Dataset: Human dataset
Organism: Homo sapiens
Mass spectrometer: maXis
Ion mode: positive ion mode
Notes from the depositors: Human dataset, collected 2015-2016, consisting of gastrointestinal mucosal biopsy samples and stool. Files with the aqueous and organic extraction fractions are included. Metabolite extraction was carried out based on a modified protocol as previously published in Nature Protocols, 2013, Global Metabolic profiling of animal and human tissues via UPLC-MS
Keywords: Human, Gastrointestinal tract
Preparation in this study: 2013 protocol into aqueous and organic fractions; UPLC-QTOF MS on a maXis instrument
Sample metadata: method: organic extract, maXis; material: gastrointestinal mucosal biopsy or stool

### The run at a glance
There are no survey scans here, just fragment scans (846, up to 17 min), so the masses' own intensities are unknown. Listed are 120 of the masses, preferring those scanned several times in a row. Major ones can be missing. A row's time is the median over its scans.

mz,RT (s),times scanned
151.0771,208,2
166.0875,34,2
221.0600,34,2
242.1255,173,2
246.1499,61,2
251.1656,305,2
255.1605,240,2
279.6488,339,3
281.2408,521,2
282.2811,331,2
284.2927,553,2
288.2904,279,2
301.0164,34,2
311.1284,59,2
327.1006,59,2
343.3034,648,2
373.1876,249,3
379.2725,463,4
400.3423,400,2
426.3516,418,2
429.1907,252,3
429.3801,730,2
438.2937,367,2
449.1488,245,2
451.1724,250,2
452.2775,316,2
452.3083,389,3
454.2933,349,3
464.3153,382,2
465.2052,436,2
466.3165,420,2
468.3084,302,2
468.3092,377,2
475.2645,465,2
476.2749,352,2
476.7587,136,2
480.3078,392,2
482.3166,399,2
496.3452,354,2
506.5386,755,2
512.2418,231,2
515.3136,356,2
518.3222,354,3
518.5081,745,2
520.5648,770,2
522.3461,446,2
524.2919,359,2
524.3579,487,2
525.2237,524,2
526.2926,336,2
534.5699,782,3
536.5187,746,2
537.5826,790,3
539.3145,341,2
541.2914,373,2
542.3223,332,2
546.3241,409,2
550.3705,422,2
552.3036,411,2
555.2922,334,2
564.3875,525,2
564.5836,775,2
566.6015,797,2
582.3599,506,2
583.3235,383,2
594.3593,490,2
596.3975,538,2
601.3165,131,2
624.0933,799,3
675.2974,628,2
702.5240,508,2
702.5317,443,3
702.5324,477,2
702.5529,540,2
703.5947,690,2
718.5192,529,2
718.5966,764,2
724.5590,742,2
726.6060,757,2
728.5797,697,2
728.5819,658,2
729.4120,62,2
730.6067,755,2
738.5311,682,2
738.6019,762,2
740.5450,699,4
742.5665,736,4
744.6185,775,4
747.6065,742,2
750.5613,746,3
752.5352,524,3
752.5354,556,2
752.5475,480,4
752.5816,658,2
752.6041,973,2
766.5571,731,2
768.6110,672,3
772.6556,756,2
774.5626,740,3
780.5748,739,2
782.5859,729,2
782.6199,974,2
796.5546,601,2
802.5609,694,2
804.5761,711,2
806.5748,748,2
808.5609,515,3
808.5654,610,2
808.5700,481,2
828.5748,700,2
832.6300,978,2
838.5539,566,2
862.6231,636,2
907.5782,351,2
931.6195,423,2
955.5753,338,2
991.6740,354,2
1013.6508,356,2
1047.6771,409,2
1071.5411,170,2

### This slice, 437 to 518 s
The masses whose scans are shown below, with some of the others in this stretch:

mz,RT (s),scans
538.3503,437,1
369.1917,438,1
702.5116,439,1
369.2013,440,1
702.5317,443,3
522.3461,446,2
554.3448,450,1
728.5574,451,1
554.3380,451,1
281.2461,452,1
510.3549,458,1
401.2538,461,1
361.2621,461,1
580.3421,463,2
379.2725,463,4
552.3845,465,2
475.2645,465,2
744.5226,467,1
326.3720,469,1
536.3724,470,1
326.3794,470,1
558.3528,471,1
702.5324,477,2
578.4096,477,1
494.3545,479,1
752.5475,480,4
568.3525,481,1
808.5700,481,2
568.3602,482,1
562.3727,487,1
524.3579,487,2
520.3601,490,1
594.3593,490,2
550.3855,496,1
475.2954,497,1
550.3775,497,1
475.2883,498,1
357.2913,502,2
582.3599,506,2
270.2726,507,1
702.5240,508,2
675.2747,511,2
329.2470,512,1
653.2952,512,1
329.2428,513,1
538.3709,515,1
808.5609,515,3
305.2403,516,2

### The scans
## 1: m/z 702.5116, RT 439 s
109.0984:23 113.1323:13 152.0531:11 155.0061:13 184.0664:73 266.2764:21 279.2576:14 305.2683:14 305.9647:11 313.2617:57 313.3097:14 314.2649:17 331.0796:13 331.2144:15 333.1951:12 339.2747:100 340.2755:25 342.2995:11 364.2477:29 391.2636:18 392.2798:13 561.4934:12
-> Neutral losses: C2H8NO4P to 561.4934. By mass alone: 113.1323 C8H17+.

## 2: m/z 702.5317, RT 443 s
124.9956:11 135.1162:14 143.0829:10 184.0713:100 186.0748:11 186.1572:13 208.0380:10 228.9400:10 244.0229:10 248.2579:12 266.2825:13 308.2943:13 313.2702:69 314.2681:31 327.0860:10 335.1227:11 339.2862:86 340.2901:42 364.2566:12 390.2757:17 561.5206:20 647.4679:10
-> By mass alone: 135.1162 C10H15+.

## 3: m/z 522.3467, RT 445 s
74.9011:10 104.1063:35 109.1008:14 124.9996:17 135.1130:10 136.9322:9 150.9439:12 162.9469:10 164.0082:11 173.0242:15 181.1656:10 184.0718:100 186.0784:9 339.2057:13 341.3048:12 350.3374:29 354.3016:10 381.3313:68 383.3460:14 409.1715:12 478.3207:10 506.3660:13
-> By mass alone: 109.1008 C8H13+, 104.1063 C5H14NO+. Often a marker: 104.1063 (choline); isomers are possible.

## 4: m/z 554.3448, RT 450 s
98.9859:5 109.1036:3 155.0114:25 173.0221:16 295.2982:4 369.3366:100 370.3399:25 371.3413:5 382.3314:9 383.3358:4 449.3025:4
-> Ion formula C26H53NO9P+; adduct and structure open. Class: Glycerophospholipids.
Fragment ions:
- 369.3366: C23H45O3+ loss of C3H8NO6P
- 382.3314: C23H44NO3+ loss of C3H9O6P

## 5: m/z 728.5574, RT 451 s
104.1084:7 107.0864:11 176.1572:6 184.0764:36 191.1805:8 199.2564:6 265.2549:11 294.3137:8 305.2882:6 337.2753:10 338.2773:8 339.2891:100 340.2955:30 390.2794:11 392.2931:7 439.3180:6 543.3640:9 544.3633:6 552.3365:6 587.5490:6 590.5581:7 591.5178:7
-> Ion formula C41H79NO7P+; adduct and structure open.
Fragment ions:
- 107.0864: C8H11+
- 184.0764: C12H10NO+
- 191.1805: C14H23+
- 294.3137: C20H40N+
- 339.2891: C21H39O3+
- 390.2794: C27H36NO+
- 439.3180: C22H48O6P+
- 587.5490: C36H76O3P+ loss of C5H3NO4

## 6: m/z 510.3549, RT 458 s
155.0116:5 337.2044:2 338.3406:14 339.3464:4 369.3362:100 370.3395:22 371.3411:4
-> lysophosphatidylethanolamine; LPE 20:0; C25H52NO7P; [M+H]+.
Fragment ions:
- 338.3406: C22H44NO+ loss of C3H9O6P
- 369.3362: C23H45O3+ loss of C2H8NO4P

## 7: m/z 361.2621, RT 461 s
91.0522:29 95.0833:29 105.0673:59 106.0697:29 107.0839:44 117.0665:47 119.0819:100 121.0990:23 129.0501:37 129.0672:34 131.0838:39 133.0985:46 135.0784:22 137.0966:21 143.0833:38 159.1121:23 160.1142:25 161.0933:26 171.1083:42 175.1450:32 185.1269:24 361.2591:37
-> By mass alone: 137.0966 C9H13O+.

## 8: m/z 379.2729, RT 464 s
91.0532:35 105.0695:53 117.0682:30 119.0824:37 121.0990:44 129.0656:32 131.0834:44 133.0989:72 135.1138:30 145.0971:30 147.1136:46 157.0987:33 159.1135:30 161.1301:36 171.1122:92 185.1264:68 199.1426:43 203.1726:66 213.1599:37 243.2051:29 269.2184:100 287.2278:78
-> By mass alone: 105.0695 C8H9+.

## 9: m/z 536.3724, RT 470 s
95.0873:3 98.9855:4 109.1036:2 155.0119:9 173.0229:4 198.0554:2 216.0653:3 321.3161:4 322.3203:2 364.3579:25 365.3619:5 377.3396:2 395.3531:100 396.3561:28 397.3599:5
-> LPE 22:1, C27H54NO7P, [M+H]+; lysophosphatidylethanolamine by its class-specific fragments.
Fragment ions:
- 321.3161: C22H41O+
- 364.3579: C24H46NO+ loss of C3H9O6P
- 395.3531: C25H47O3+ loss of C2H8NO4P

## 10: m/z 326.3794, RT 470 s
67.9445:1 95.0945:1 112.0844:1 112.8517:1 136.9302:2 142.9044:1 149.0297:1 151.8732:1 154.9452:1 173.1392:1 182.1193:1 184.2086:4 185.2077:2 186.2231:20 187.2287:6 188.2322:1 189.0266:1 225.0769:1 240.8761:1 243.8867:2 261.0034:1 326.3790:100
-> Ion formula probably C22H48N+.

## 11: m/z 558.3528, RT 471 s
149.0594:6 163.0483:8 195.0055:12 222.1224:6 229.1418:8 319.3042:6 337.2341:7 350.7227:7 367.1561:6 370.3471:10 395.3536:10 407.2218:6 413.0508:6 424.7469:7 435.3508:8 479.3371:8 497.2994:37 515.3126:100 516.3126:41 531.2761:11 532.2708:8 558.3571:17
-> Comes out with scan 9, and together they fit one molecule, C27H54NO7P, as [M+H]+ there and [M+Na]+ here. Probably LPE 22:1, C27H54NO7P, as [M+Na]+.
Fragment ions:
- 149.0594: C9H9O2+
- 163.0483: C4H13NaO3P+
- 370.3471: C26H44N+
- 395.3536: C25H47O3+ loss of C2H7NNaO4P
- 497.2994: C25H47NaO6P+ loss of C2H7NO
- 515.3126: C25H49NaO7P+ loss of C2H5N
- 558.3571: precursor

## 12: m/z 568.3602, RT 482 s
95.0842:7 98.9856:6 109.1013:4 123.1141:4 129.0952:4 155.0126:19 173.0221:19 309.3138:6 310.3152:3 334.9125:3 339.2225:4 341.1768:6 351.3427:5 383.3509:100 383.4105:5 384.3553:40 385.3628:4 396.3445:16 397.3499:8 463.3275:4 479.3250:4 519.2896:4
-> A weak lead: LPS 21:0, C27H54NO9P, [M+H]+.
Fragment ions:
- 95.0842: C7H11+
- 309.3138: C21H41O+
- 383.3509: C24H47O3+ loss of C3H8NO6P
- 396.3445: C24H46NO3+ loss of C3H9O6P

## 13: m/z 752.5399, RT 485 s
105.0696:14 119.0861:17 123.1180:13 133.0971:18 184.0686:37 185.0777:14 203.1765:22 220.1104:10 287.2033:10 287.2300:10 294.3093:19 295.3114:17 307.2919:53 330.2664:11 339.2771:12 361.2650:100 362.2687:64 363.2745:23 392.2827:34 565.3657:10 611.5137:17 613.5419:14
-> By mass alone: 119.0861 C9H11+, 105.0696 C8H9+.

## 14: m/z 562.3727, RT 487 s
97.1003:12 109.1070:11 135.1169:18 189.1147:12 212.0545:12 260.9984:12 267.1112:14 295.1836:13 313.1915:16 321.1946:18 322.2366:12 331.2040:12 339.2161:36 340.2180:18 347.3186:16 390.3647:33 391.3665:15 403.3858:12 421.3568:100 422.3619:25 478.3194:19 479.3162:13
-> By mass alone: 135.1169 C10H15+, 97.1003 C7H13+.

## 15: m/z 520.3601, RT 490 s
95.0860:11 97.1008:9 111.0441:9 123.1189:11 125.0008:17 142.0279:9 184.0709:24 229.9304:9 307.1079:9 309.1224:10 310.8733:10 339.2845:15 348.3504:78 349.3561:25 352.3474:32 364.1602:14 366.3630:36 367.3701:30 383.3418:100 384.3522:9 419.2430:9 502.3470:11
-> Neutral losses: H2O to 502.3470. By mass alone: 97.1008 C7H13+, 95.0860 C7H11+.

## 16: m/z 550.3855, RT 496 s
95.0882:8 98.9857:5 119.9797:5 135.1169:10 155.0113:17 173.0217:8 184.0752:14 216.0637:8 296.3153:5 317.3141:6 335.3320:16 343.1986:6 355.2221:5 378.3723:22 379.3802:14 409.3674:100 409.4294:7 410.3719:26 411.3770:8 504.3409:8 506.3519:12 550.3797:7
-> Ion formula probably C28H57NO7P+.
Fragment ions:
- 135.1169: C10H15+
- 184.0752: C12H10NO+
- 335.3320: C23H43O+
- 355.2221: C16H36O6P+ loss of C12H21NO
- 378.3723: C25H48NO+ loss of C3H9O6P
- 409.3674: C26H49O3+ loss of C2H8NO4P
- 504.3409: C26H51NO6P+ loss of C2H6O
- 550.3797: precursor

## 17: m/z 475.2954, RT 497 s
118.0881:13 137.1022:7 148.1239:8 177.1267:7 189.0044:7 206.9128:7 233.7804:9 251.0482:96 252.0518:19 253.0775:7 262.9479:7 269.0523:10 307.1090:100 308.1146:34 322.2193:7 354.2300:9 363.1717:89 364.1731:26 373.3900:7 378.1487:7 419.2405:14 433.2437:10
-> Ion C28H44O4P+, likely [M+H]+ of C28H43O4P; structure open.
Chance of each structure for C28H43O4P [M+H]+:
- 51% bis(2,4-ditert-butylphenyl) hydrogen phosphate, CC(C)(C)c1ccc(OP(=O)(O)Oc2ccc(C(C)(C)C)cc2C(C)(C)C)c(C(C)(C)C)c1
- 49% none of these
Fragment ions:
- 177.1267: C12H17O+
- 307.1090: C16H20O4P+ loss of C12H24
- 363.1717: C20H28O4P+ loss of C8H16

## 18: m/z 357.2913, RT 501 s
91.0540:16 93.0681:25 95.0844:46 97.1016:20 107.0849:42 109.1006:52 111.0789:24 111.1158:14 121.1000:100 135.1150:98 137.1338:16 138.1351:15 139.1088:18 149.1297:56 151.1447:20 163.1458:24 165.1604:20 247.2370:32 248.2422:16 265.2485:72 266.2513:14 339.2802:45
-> Neutral losses: H2O to 339.2802. By mass alone: 111.1158 C8H15+, 97.1016 C7H13+, 91.0540 C7H7+. Often a marker: 91.0540 (benzyl or tropylium); isomers are possible.

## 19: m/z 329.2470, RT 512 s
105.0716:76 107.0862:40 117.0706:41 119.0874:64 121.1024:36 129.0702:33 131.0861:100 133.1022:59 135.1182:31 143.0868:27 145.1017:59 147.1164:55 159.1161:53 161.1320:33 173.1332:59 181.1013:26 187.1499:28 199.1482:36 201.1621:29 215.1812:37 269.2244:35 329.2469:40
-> Ion formula C22H33O2+; adduct and structure open.
Fragment ions:
- 107.0862: C8H11+
- 117.0706: C9H9+
- 129.0702: C10H9+
- 131.0861: C10H11+ loss of C12H22O2
- 133.1022: C10H13+ loss of C12H20O2
- 145.1017: C11H13+ loss of C11H20O2
- 147.1164: C11H15+ loss of C11H18O2
- 159.1161: C12H15+ loss of C10H18O2
- 161.1320: C12H17+ loss of C10H16O2
- 173.1332: C13H17+ loss of C9H16O2
- 199.1482: C15H19+ loss of C7H14O2
- 201.1621: C15H21+ loss of C7H12O2
- 269.2244: C20H29+ loss of C2H4O2
- 329.2469: precursor

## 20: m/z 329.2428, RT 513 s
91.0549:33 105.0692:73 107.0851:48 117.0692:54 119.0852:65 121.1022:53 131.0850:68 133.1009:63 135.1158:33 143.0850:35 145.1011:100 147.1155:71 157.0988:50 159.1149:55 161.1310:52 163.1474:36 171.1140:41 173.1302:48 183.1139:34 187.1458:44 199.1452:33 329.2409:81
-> Ion formula probably C20H34NaO2+. This scan alone may not settle the call.
Fragment ions:
- 91.0549: C7H7+
- 105.0692: C8H9+
- 107.0851: C8H11+
- 117.0692: C9H9+
- 119.0852: C9H11+
- 121.1022: C9H13+
- 131.0850: C10H11+
- 133.1009: C10H13+ loss of C10H21NaO2
- 135.1158: C10H15+ loss of C10H19NaO2
- 143.0850: C11H11+
- 145.1011: C11H13+
- 147.1155: C11H15+ loss of C9H19NaO2
- 163.1474: C12H19+ loss of C8H15NaO2
- 329.2409: precursor

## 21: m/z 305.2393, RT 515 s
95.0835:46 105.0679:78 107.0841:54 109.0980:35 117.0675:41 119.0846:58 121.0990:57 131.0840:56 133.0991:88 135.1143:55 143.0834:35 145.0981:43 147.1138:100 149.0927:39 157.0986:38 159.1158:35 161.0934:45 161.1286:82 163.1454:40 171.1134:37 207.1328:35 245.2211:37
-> No annotation.

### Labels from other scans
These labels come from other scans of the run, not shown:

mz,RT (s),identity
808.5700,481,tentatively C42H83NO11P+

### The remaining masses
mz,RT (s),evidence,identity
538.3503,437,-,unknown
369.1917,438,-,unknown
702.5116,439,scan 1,unknown
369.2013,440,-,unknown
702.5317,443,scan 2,unknown
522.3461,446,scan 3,unknown
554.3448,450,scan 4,C26H53NO9P+
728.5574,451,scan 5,C41H79NO7P+
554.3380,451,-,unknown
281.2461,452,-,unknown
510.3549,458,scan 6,"LPE 20:0, C25H52NO7P [M+H]+"
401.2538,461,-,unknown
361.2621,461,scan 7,unknown
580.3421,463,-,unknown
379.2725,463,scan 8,unknown
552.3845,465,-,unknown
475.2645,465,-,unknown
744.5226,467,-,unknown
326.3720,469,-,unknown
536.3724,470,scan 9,"LPE 22:1, C27H54NO7P [M+H]+"
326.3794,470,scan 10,tentatively C22H48N+
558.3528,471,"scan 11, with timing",probably [M+Na]+ of the molecule that gives 536.3724 (LPE 22:1)
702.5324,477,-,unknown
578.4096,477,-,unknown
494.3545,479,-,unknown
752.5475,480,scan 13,unknown
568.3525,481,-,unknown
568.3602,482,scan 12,"tentatively LPS 21:0, C27H54NO9P [M+H]+"
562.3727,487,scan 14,unknown
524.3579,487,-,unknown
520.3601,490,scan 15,unknown
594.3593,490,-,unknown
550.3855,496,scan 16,tentatively C28H57NO7P+
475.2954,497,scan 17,probably C28H43O4P [M+H]+
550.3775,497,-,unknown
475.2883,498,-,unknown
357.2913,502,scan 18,unknown
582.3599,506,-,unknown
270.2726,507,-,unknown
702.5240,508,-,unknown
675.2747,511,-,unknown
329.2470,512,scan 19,C22H33O2+
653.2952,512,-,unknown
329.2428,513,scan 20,tentatively C20H34NaO2+
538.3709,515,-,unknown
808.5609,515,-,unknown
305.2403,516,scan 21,unknown

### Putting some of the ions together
- At 470 s, 2 masses probably come from one molecule, LPE 22:1 (C27H54NO7P): 536.3724 [M+H]+ and 558.3528 [M+Na]+.